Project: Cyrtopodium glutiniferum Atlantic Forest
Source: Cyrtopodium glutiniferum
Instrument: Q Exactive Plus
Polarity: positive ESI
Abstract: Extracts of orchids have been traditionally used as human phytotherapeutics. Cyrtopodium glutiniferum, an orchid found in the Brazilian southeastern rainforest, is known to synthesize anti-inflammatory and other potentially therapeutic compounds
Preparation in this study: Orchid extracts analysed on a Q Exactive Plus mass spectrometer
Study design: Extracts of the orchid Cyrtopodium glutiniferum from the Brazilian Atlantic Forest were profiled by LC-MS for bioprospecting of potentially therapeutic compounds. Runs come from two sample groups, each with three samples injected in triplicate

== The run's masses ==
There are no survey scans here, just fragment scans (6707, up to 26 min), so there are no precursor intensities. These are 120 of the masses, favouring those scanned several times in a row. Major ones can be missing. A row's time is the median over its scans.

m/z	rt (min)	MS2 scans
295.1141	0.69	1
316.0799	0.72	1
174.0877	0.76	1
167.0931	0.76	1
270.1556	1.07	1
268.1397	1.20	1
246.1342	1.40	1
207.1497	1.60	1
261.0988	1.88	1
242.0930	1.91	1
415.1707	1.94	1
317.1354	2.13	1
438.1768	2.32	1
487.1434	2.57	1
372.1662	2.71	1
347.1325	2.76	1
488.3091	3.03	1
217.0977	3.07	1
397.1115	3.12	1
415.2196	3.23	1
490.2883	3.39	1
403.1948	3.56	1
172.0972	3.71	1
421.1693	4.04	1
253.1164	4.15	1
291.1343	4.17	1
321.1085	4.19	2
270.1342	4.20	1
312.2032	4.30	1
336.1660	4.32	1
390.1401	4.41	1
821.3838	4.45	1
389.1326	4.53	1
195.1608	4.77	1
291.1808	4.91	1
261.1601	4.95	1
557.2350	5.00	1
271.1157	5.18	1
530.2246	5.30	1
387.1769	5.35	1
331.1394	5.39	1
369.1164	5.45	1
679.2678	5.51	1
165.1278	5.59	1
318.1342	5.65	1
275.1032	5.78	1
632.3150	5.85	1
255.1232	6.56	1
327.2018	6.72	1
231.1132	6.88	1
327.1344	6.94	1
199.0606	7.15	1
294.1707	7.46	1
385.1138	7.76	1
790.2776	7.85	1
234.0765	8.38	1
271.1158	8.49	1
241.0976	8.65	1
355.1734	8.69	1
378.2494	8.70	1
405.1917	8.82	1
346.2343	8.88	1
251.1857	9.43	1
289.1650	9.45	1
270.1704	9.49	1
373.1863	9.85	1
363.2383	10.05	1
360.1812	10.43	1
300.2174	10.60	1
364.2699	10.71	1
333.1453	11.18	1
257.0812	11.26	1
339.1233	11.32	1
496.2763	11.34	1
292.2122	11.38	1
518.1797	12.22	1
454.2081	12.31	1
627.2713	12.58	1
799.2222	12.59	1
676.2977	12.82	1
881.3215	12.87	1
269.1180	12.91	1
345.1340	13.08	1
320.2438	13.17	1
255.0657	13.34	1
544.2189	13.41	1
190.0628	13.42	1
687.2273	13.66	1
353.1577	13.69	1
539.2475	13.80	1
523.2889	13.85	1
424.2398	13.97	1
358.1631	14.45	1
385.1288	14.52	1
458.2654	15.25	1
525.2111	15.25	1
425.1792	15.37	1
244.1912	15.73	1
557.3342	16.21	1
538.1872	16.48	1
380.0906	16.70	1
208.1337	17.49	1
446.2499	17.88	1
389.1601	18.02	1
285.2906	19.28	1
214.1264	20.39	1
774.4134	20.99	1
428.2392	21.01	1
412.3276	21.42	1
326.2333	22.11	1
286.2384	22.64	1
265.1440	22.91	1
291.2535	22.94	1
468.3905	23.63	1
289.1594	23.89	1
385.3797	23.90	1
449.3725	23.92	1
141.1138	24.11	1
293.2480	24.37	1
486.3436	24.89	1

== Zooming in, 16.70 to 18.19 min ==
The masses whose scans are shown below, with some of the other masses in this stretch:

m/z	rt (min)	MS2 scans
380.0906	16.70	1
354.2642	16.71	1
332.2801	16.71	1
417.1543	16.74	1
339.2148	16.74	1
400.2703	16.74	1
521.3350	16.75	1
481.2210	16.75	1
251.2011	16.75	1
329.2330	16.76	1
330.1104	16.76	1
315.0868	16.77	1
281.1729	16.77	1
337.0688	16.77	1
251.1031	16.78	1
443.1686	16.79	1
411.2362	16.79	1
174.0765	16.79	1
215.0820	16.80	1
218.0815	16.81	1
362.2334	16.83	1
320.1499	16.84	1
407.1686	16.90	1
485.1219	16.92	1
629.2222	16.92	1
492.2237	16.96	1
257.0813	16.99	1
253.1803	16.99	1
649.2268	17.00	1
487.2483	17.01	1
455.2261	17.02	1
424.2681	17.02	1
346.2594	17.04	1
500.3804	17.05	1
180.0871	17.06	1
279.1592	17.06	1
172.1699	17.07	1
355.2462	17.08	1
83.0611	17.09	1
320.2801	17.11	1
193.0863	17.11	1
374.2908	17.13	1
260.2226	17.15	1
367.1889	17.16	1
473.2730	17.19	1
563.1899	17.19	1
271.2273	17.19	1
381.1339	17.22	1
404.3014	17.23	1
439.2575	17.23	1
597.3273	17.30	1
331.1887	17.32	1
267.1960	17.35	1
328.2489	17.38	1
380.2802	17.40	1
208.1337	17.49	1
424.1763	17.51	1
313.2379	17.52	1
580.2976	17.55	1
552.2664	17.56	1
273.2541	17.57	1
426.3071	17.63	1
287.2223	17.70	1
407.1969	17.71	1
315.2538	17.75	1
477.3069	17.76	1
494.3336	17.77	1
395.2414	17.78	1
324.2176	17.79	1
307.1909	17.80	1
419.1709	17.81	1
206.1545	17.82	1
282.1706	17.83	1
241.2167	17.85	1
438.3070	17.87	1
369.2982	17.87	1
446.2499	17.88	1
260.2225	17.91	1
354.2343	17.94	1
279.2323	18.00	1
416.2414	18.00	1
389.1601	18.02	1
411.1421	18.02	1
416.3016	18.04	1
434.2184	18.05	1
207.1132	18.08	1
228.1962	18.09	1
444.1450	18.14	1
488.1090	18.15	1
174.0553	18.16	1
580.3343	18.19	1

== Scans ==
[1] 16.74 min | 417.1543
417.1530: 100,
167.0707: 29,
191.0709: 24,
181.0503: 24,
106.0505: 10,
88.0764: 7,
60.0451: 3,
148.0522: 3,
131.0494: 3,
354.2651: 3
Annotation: Small ions: 131.0494 C9H7O+, 106.0505 C3H8NO3+, 88.0764 C4H10NO+, 60.0451 C2H6NO+.

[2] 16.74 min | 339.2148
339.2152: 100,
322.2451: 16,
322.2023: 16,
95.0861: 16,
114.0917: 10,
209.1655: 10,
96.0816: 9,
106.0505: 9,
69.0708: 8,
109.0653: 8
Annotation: Ion formula probably C17H32NaO5+. Another ion of the same compound would help confirm this.

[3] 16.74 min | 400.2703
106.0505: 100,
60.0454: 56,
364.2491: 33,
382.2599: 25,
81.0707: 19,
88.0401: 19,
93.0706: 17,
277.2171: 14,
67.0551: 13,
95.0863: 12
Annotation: C21H38NO6+; most likely C21H37NO6 as [M+H]+. No structure assigned. (p = 0.82).
Peaks:
60.0454 C2H6NO+
67.0551 C5H7+
81.0707 C6H9+
88.0401 C3H6NO2+
93.0706 C7H9+
95.0863 C7H11+
106.0505 C3H8NO3+
277.2171 C18H29O2+
382.2599 C21H36NO5+ (H2O lost)

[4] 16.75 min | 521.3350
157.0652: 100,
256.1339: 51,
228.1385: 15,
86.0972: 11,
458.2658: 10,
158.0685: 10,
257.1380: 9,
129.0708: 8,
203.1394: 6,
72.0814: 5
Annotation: Small ions: 157.0652 C11H9O+, 129.0708 C10H9+, 86.0972 C5H12N+, 72.0814 C4H10N+.

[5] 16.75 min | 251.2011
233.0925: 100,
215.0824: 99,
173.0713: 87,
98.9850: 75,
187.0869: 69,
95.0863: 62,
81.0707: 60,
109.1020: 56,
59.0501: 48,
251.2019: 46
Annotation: Ion formula probably C16H27O2+. This spectrum alone may not be enough to confirm it.

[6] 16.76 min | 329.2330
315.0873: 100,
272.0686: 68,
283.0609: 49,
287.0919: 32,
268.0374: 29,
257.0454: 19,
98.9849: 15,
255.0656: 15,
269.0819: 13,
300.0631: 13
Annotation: Ion formula C18H33O5+; adduct and structure open. A better scan would help confirm this. Some main peaks are unassigned, so the spectrum may be mixed.

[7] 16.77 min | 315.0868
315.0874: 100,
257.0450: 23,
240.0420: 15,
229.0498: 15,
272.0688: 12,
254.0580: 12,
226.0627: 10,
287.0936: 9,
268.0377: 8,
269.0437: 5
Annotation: C17H15O6+; most likely C17H14O6 as [M+H]+. No structure assigned. (p = 0.88).
Peaks:
254.0580 C15H10O4+•
257.0450 C14H9O5+ (C3H6O lost)
268.0377 C15H8O5+•
272.0688 C15H12O5+•
287.0936 C16H15O5+ (CO lost)
315.0874 C17H15O6+ precursor

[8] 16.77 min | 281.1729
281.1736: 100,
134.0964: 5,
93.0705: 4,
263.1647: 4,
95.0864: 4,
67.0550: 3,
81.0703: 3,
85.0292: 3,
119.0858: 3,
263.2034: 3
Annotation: Ion formula probably C14H26NaO4+. This spectrum alone may not be enough to confirm it. (p = 0.71).
Peaks:
67.0550 C5H7+
81.0703 C6H9+
85.0292 C4H5O2+
93.0705 C7H9+
95.0864 C7H11+
119.0858 C9H11+
281.1736 C14H26NaO4+ precursor

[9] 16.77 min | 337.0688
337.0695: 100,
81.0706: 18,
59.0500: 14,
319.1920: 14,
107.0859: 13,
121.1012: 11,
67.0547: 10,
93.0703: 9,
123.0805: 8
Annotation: Comes out with scan 7, and together they fit one molecule, C17H14O6, as [M+H]+ there and [M+Na]+ here. So this ion is probably C17H14NaO6+.
Peaks:
59.0500 C3H7O+
67.0547 C5H7+
81.0706 C6H9+
93.0703 C7H9+
337.0695 C17H14NaO6+ precursor

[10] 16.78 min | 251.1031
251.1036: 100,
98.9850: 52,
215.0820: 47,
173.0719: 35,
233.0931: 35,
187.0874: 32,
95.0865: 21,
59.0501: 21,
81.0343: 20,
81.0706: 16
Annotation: Ion formula probably C12H15N2O4+. (p = 0.55).
Ranked candidates for C12H14N2O4 [M+H]+:
10% 2-(furan-2-yl)-5-(2S,3S,4-trihydroxybutyl)pyrazine, OCC(O)C(O)Cc1cnc(-c2ccco2)cn1
10% 2-(furan-2-yl)-6-(2S,3S,4-trihydroxybutyl)pyrazine, OCC(O)C(O)Cc1cncc(-c2ccco2)n1
80% other
Peaks:
59.0501 C3H7O+
81.0343 C5H5O+
81.0706 C6H9+
95.0865 C7H11+
173.0719 C10H9N2O+ (C2H6O3 lost)
187.0874 C11H11N2O+ (CH2O2 + H2O lost)
215.0820 C12H11N2O2+ (2 H2O lost)
233.0931 C12H13N2O3+ (H2O lost)
251.1036 C12H15N2O4+ precursor

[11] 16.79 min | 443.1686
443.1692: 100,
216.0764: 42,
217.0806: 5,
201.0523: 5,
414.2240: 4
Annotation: Tentatively C=CCc1cc(OC)c(OC(CO)C(O)c2cc(OC)c(O)c(OC)c2)c(OC)c1 or a related isomer (C22H28O8, [M+Na]+). (p = 0.51).
Ranked candidates for C22H28O8 [M+Na]+:
25% C=CCc1cc(OC)c(OC(CO)C(O)c2cc(OC)c(O)c(OC)c2)c(OC)c1
75% other
Peaks:
216.0764 C11H13NaO3+•
443.1692 C22H28NaO8+ precursor

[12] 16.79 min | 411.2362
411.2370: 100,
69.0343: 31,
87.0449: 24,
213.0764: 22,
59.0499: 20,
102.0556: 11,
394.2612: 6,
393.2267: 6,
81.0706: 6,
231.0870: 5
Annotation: C20H36NaO7+; most likely C20H36O7 as [M+Na]+. No structure assigned. A better scan would help confirm this. (p = 0.84).
Peaks:
59.0499 C3H7O+
69.0343 C4H5O+
81.0706 C6H9+
87.0449 C4H7O2+
213.0764 C10H13O5+
231.0870 C10H15O6+
393.2267 C20H34NaO6+ (H2O lost)
411.2370 C20H36NaO7+ precursor

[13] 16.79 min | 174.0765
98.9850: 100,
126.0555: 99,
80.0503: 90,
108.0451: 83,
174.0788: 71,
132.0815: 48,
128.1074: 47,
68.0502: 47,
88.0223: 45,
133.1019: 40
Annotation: Ion formula probably C7H12NO4+.

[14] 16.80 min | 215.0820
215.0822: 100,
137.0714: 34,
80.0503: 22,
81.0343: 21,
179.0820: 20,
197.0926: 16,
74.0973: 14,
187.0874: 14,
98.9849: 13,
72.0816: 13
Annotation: Ion formula C12H11N2O2+; adduct and structure open.

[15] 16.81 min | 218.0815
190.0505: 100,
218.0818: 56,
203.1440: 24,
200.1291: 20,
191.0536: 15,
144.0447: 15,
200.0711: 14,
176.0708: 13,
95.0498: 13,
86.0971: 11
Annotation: C12H12NO3+; most likely C12H11NO3 as [M+H]+. No structure assigned. (p = 0.81).
Peaks:
95.0498 C6H7O+
144.0447 C9H6NO+ (C3H6O2 lost)
176.0708 C10H10NO2+ (C2H2O lost)
190.0505 C10H8NO3+ (C2H4 lost)
200.0711 C12H10NO2+ (H2O lost)
218.0818 C12H12NO3+ precursor

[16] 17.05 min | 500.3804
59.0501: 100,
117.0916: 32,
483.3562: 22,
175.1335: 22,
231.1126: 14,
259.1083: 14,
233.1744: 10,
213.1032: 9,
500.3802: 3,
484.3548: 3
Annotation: [M+NH4]+ of C24H50O9; best candidate, uncertain: PPG (8), CC(O)COC(C)COC(C)COC(C)COC(C)COC(C)COC(C)COC(C)CO. (p = 0.69). Likely class: Organooxygen compounds.
Ranked candidates for C24H50O9 [M+NH4]+:
69% PPG (8), CC(O)COC(C)COC(C)COC(C)COC(C)COC(C)COC(C)COC(C)CO
6% CC(O)COC(C)COC(C)COC(C)COCC(C)OCC(C)OCC(C)OCC(C)O
25% other
Peaks:
59.0501 C3H7O+
117.0916 C6H13O2+
175.1335 C9H19O3+
483.3562 C24H51O9+ (NH3 lost)
500.3802 C24H54NO9+ precursor

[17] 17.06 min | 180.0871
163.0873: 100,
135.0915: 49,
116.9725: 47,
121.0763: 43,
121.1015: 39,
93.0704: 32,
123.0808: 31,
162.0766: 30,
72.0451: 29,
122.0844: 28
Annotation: C6H14NO5+; most likely C6H13NO5 as [M+H]+. No structure assigned. Some main peaks are unassigned, so the spectrum may be mixed.

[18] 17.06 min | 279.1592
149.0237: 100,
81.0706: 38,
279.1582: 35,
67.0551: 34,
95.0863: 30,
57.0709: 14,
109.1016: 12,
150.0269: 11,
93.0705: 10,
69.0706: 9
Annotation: C16H23O4+; most likely C16H22O4 as [M+H]+. No structure assigned. (p = 0.98). Likely class: Benzene and substituted derivatives.
Peaks:
57.0709 C4H9+
67.0551 C5H7+
69.0706 C5H9+
81.0706 C6H9+
93.0705 C7H9+
95.0863 C7H11+
109.1016 C8H13+
149.0237 C8H5O3+
279.1582 C16H23O4+ precursor

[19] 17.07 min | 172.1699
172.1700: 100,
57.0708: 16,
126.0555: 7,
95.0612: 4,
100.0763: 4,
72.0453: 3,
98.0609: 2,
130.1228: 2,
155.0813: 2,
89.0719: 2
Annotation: Tentatively N,N-Dimethyloctanamide, CCCCCCCC(=O)N(C)C or a related isomer (C10H21NO, [M+H]+). (p = 0.54).
Ranked candidates for C10H21NO [M+H]+:
38% N,N-Dimethyloctanamide, CCCCCCCC(=O)N(C)C
62% other
Peaks:
57.0708 C4H9+
72.0453 C3H6NO+
100.0763 C5H10NO+ (C5H12 lost)
130.1228 C7H16NO+ (C3H6 lost)
172.1700 C10H22NO+ precursor

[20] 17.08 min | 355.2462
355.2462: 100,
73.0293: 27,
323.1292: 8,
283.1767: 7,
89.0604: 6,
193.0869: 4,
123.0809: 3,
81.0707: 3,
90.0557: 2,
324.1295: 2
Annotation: Small ions: 123.0809 C8H11O+, 90.0557 C3H8NO2+, 89.0604 C4H9O2+, 81.0707 C6H9+, 73.0293 C3H5O2+. Commonly read as 89.0604 (polyethylene glycol unit), though other structures fit.

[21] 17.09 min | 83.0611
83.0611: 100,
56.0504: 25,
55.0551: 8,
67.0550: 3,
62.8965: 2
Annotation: Ion formula probably C4H7N2+. (p = 0.83).
Ranked candidates for C4H6N2 [M+H]+:
9% Fomepizole, Cc1cn[nH]c1
7% 4-methylimidazole, Cc1cnc[nH]1
5% 1-Methylimidazole, Cn1ccnc1
4% 2-Methylimidazole, Cc1ncc[nH]1
75% other
Peaks:
56.0504 C3H6N+ (HCN lost)
83.0611 C4H7N2+ precursor

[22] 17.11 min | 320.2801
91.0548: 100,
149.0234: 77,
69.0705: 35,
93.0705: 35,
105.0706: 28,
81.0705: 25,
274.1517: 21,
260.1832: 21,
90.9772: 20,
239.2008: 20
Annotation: Ion formula probably C17H38NO4+. (p = 0.64).
Peaks:
69.0705 C5H9+
81.0705 C6H9+
91.0548 C7H7+
93.0705 C7H9+
105.0706 C8H9+

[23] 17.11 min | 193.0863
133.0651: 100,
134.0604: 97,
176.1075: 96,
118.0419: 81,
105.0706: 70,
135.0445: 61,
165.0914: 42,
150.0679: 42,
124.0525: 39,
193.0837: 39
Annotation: C11H13O3+; most likely C11H12O3 as [M+H]+. No structure assigned. (p = 0.74).
Peaks:
105.0706 C8H9+ (C3H4O3 lost)
118.0419 C8H6O+•
124.0525 C7H8O2+•
133.0651 C9H9O+ (C2H4O2 lost)
135.0445 C8H7O2+ (C3H6O lost)
150.0679 C9H10O2+•
165.0914 C10H13O2+ (CO lost)

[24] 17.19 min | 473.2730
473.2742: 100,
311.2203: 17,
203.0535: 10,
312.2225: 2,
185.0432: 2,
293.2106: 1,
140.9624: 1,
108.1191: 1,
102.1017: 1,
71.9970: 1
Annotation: C22H42NaO9+; most likely C22H42O9 as [M+Na]+. No structure assigned. (p = 0.98).
Peaks:
185.0432 C6H10NaO5+
203.0535 C6H12NaO6+
293.2106 C16H30NaO3+
311.2203 C16H32NaO4+
473.2742 C22H42NaO9+ precursor

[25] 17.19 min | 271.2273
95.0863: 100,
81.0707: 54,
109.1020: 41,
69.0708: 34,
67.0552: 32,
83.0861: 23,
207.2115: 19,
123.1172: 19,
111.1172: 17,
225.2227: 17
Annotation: C16H31O3+; most likely C16H30O3 as [M+H]+. No structure assigned. (p = 0.82).
Peaks:
67.0552 C5H7+
69.0708 C5H9+
81.0707 C6H9+
83.0861 C6H11+
95.0863 C7H11+
109.1020 C8H13+
111.1172 C8H15+
123.1172 C9H15+
207.2115 C15H27+ (CH2O2 + H2O lost)
225.2227 C15H29O+ (CH2O2 lost)

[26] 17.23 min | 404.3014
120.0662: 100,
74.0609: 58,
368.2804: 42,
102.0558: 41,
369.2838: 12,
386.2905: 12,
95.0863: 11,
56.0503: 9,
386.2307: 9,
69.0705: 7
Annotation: C21H42NO6+; most likely C21H41NO6 as [M+H]+. No structure assigned. (p = 0.99).
Peaks:
56.0503 C3H6N+
69.0705 C5H9+
74.0609 C3H8NO+
95.0863 C7H11+
102.0558 C4H8NO2+
120.0662 C4H10NO3+

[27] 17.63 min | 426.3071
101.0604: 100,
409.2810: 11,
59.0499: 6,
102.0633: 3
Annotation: C20H44NO8+; most likely C20H40O8 as [M+NH4]+. No structure assigned. (p = 0.92). Likely class: Carboxylic acids and derivatives.
Ranked candidates for C20H40O8 [M+NH4]+:
11% CC(=O)OCC(C)OCC(C)OCC(C)OCC(C)OCC(C)OCC(C)O (in silico)
3% CC(=O)OC(C)COC(C)COC(C)COC(C)COC(C)COC(C)CO (in silico)
86% other
Peaks:
59.0499 C3H7O+
101.0604 C5H9O2+
409.2810 C20H41O8+ (NH3 lost)

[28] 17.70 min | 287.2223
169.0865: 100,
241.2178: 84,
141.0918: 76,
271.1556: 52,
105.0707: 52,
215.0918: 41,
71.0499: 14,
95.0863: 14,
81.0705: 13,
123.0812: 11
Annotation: Ion formula probably C16H31O4+. (p = 0.85).
Peaks:
71.0499 C4H7O+
81.0705 C6H9+
95.0863 C7H11+
105.0707 C8H9+
123.0812 C8H11O+
141.0918 C8H13O2+
241.2178 C15H29O2+ (CH2O2 lost)

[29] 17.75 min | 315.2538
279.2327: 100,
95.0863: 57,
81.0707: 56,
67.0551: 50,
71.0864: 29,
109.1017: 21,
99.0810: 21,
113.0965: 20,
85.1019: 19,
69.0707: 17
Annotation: Ion formula C18H35O4+; adduct and structure open. (p = 1.00). Likely class: Fatty Acyls.
Peaks:
67.0551 C5H7+
69.0707 C5H9+
71.0864 C5H11+
81.0707 C6H9+
85.1019 C6H13+
95.0863 C7H11+
99.0810 C6H11O+
109.1017 C8H13+
113.0965 C7H13O+
279.2327 C18H31O2+ (2 H2O lost)

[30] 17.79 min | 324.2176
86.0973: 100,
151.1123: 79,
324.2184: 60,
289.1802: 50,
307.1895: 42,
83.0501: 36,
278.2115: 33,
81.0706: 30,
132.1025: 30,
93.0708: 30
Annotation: Tentatively JA-L-Ile, CCC=CCC1C(=O)CCC1CC(=O)NC(C(=O)O)C(C)CC or a related isomer (C18H29NO4, [M+H]+). (p = 0.54). Likely class: Carboxylic acids and derivatives.
Peaks:
81.0706 C6H9+
83.0501 C5H7O+
86.0973 C5H12N+
93.0708 C7H9+
132.1025 C6H14NO2+
151.1123 C10H15O+
324.2184 C18H30NO4+ precursor

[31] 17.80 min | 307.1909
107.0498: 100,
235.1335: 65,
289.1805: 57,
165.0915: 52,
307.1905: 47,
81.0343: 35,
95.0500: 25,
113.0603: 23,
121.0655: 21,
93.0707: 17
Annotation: Appears at about the same time as scan 30, and the two masses fit one molecule, C18H29NO4, as [M+H]+ there and [M+H-NH3]+ here. The ion is then C18H27O4+.
Peaks:
81.0343 C5H5O+
93.0707 C7H9+
95.0500 C6H7O+
107.0498 C7H7O+
113.0603 C6H9O2+
121.0655 C8H9O+
165.0915 C10H13O2+
235.1335 C14H19O3+ (C4H8O lost)
289.1805 C18H25O3+ (H2O lost)
307.1905 C18H27O4+ precursor

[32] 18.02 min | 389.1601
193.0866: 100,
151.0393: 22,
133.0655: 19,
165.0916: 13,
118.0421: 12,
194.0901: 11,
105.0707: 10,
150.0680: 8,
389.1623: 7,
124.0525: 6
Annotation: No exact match. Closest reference: 2-(4-Allyl-2,6-dimethoxyphenoxy)-1-(3,4,5-trimethoxyphenyl)-1-propanol, C=CCc1cc(OC)c(OC(C)C(O)c2cc(OC)c(OC)c(OC)c2)c(OC)c1 ([M+H]+ 419.2064), shifted by -30.0470 (-C2H6). Formula C21H24O7, [M+H]+. The link is tentative.
Peaks:
105.0707 C8H9+
118.0421 C8H6O+•
133.0655 C9H9O+
165.0916 C10H13O2+
193.0866 C11H13O3+
389.1623 C21H25O7+ precursor

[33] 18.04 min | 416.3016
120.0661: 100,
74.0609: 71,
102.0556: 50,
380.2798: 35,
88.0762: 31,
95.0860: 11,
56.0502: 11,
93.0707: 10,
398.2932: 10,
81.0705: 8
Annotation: Level 3: related to the [M+H]+ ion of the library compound, CCCCCCCCCCCCCCCC(=O)NC(CCO)C(=O)O, with +C2H2O2 (+58.0055 Da). Formula C22H41NO6, [M+H]+. The scaffold is a hypothesis.
Peaks:
56.0502 C3H6N+
74.0609 C3H8NO+
81.0705 C6H9+
95.0860 C7H11+
102.0556 C4H8NO2+
120.0661 C4H10NO3+
398.2932 C22H40NO5+ (H2O lost)

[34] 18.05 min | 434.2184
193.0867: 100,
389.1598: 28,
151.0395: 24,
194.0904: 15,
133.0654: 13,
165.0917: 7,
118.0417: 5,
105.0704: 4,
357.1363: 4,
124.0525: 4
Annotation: C23H32NO7+; most likely C23H28O7 as [M+NH4]+. No structure assigned. (p = 0.96).
Ranked candidates for C23H28O7 [M+NH4]+:
6% C=CCc1cc(OC)c(OC(C)C(OC(C)=O)c2ccc(O)c(OC)c2)c(OC)c1
4% C=CCc1cc(OC)c(OC(C)C(=O)c2cc(OC)c(OC)c(OC)c2)c(OC)c1
90% other
Peaks:
105.0704 C8H9+
133.0654 C9H9O+
151.0395 C8H7O3+
165.0917 C10H13O2+
193.0867 C11H13O3+
357.1363 C20H21O6+

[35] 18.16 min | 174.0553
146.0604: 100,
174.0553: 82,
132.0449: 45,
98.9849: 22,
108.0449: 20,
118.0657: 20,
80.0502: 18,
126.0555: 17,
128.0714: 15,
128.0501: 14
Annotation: Ion formula C10H8NO2+; adduct and structure open. (p = 1.00).
Peaks:
108.0449 C6H6NO+ (C4H2O lost)
118.0657 C8H8N+ (C2O2 lost)
128.0501 C9H6N+ (CH2O2 lost)
132.0449 C8H6NO+ (C2H2O lost)
146.0604 C9H8NO+ (CO lost)
174.0553 C10H8NO2+ precursor

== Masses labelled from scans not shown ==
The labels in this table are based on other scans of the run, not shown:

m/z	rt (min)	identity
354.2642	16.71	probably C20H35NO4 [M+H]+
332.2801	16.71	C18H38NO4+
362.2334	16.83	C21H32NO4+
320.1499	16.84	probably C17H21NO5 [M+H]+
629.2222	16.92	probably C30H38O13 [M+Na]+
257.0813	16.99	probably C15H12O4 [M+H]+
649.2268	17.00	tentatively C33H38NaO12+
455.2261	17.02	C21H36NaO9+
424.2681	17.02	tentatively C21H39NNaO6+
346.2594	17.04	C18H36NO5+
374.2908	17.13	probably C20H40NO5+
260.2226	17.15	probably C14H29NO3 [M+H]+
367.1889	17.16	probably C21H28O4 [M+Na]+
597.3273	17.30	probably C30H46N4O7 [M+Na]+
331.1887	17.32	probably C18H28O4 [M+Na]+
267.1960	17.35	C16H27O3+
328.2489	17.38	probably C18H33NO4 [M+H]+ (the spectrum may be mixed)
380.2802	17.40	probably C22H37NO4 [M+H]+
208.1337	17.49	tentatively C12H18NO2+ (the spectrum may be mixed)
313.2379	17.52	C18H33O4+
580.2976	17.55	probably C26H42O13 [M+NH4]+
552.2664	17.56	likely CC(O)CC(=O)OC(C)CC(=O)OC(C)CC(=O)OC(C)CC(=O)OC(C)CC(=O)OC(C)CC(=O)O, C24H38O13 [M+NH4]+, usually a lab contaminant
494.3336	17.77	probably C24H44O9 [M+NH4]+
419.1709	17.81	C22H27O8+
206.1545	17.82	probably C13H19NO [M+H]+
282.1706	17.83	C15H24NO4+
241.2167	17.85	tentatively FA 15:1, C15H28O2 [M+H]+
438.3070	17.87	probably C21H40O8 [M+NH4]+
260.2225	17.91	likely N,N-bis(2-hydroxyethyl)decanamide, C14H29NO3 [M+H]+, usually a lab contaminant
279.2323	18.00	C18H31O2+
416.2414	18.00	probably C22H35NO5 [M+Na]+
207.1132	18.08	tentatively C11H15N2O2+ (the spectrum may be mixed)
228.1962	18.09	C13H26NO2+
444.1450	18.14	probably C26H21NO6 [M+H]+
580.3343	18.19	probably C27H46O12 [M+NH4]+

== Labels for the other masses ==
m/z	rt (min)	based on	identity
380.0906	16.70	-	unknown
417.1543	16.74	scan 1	unknown
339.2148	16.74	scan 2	tentatively C17H32NaO5+
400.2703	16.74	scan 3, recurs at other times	probably C21H37NO6 [M+H]+ (perhaps background, or a peak's tail)
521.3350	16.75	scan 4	unknown
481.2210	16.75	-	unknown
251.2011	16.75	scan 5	tentatively C16H27O2+
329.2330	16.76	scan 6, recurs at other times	probably C18H33O5+ (the spectrum may be mixed) (perhaps background, or a peak's tail)
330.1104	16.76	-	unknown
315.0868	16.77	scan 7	probably C17H14O6 [M+H]+
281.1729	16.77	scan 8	tentatively C14H26NaO4+
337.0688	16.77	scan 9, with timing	probably [M+Na]+ of the molecule that gives 315.0868 (C17H14O6)
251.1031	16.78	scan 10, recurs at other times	tentatively C12H15N2O4+ (perhaps background, or a peak's tail)
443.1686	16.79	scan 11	tentatively C=CCc1cc(OC)c(OC(CO)C(O)c2cc(OC)c(O)c(OC)c2)c(OC)c1 or an isomer, C22H28O8 [M+Na]+
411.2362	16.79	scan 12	probably C20H36O7 [M+Na]+
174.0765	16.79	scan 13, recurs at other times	tentatively C7H12NO4+ (perhaps background, or a peak's tail)
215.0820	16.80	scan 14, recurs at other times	probably C12H11N2O2+ (perhaps background, or a peak's tail)
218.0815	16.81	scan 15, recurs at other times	probably C12H11NO3 [M+H]+ (perhaps background, or a peak's tail)
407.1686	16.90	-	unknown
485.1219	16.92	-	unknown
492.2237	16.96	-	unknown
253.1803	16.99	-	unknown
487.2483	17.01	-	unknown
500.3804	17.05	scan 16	tentatively PPG (8), C24H50O9 [M+NH4]+, usually a lab contaminant
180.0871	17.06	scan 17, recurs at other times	probably C6H13NO5 [M+H]+ (the spectrum may be mixed) (perhaps background, or a peak's tail)
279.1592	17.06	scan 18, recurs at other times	probably C16H22O4 [M+H]+ (perhaps background, or a peak's tail)
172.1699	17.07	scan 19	tentatively N,N-Dimethyloctanamide or an isomer, C10H21NO [M+H]+, usually a lab contaminant
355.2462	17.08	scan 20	unknown
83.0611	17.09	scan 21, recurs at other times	tentatively C4H7N2+ (perhaps background, or a peak's tail)
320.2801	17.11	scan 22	tentatively C17H38NO4+
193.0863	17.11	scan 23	probably C11H12O3 [M+H]+
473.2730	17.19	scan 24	probably C22H42O9 [M+Na]+
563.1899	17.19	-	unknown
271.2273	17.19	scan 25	probably C16H30O3 [M+H]+
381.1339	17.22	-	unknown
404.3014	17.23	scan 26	probably C21H41NO6 [M+H]+
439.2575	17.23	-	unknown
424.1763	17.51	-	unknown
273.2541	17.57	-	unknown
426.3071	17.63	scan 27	probably C20H40O8 [M+NH4]+
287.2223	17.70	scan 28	tentatively C16H31O4+
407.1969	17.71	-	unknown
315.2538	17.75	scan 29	C18H35O4+
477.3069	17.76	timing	probably [M+H]+ of the molecule that gives 494.3336 (C24H44O9)
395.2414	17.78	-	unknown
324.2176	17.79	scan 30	tentatively JA-L-Ile or an isomer, C18H29NO4 [M+H]+
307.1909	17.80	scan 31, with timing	probably [M+H-NH3]+ of the molecule that gives 324.2176 (tentatively JA-L-Ile or an isomer)
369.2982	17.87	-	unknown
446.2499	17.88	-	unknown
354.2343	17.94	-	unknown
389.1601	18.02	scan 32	probably C21H24O7 [M+H]+
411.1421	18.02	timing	probably [M+Na]+ of the molecule that gives 389.1601 (C21H24O7)
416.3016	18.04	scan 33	probably C22H41NO6 [M+H]+
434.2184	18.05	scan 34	probably C23H28O7 [M+NH4]+
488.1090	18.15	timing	probably [M+2Na-H]+ of the molecule that gives 444.1450 (C26H21NO6)
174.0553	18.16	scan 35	C10H8NO2+

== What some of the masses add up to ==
- At 16.77 min, 2 masses probably come from one molecule, C17H14O6: 315.0868 [M+H]+ and 337.0688 [M+Na]+.
- At 17.77 min, 2 masses probably come from one molecule, C24H44O9: 494.3336 [M+NH4]+ and 477.3069 [M+H]+.
- At 17.79 min, 2 masses probably come from one molecule, tentatively JA-L-Ile or an isomer (C18H29NO4): 324.2176 [M+H]+ and 307.1909 [M+H-NH3]+.
- At 18.02 min, 2 masses probably come from one molecule, C21H24O7: 389.1601 [M+H]+ and 411.1421 [M+Na]+.
- At 18.14 min, 2 masses probably come from one molecule, C26H21NO6: 444.1450 [M+H]+ and 488.1090 [M+2Na-H]+.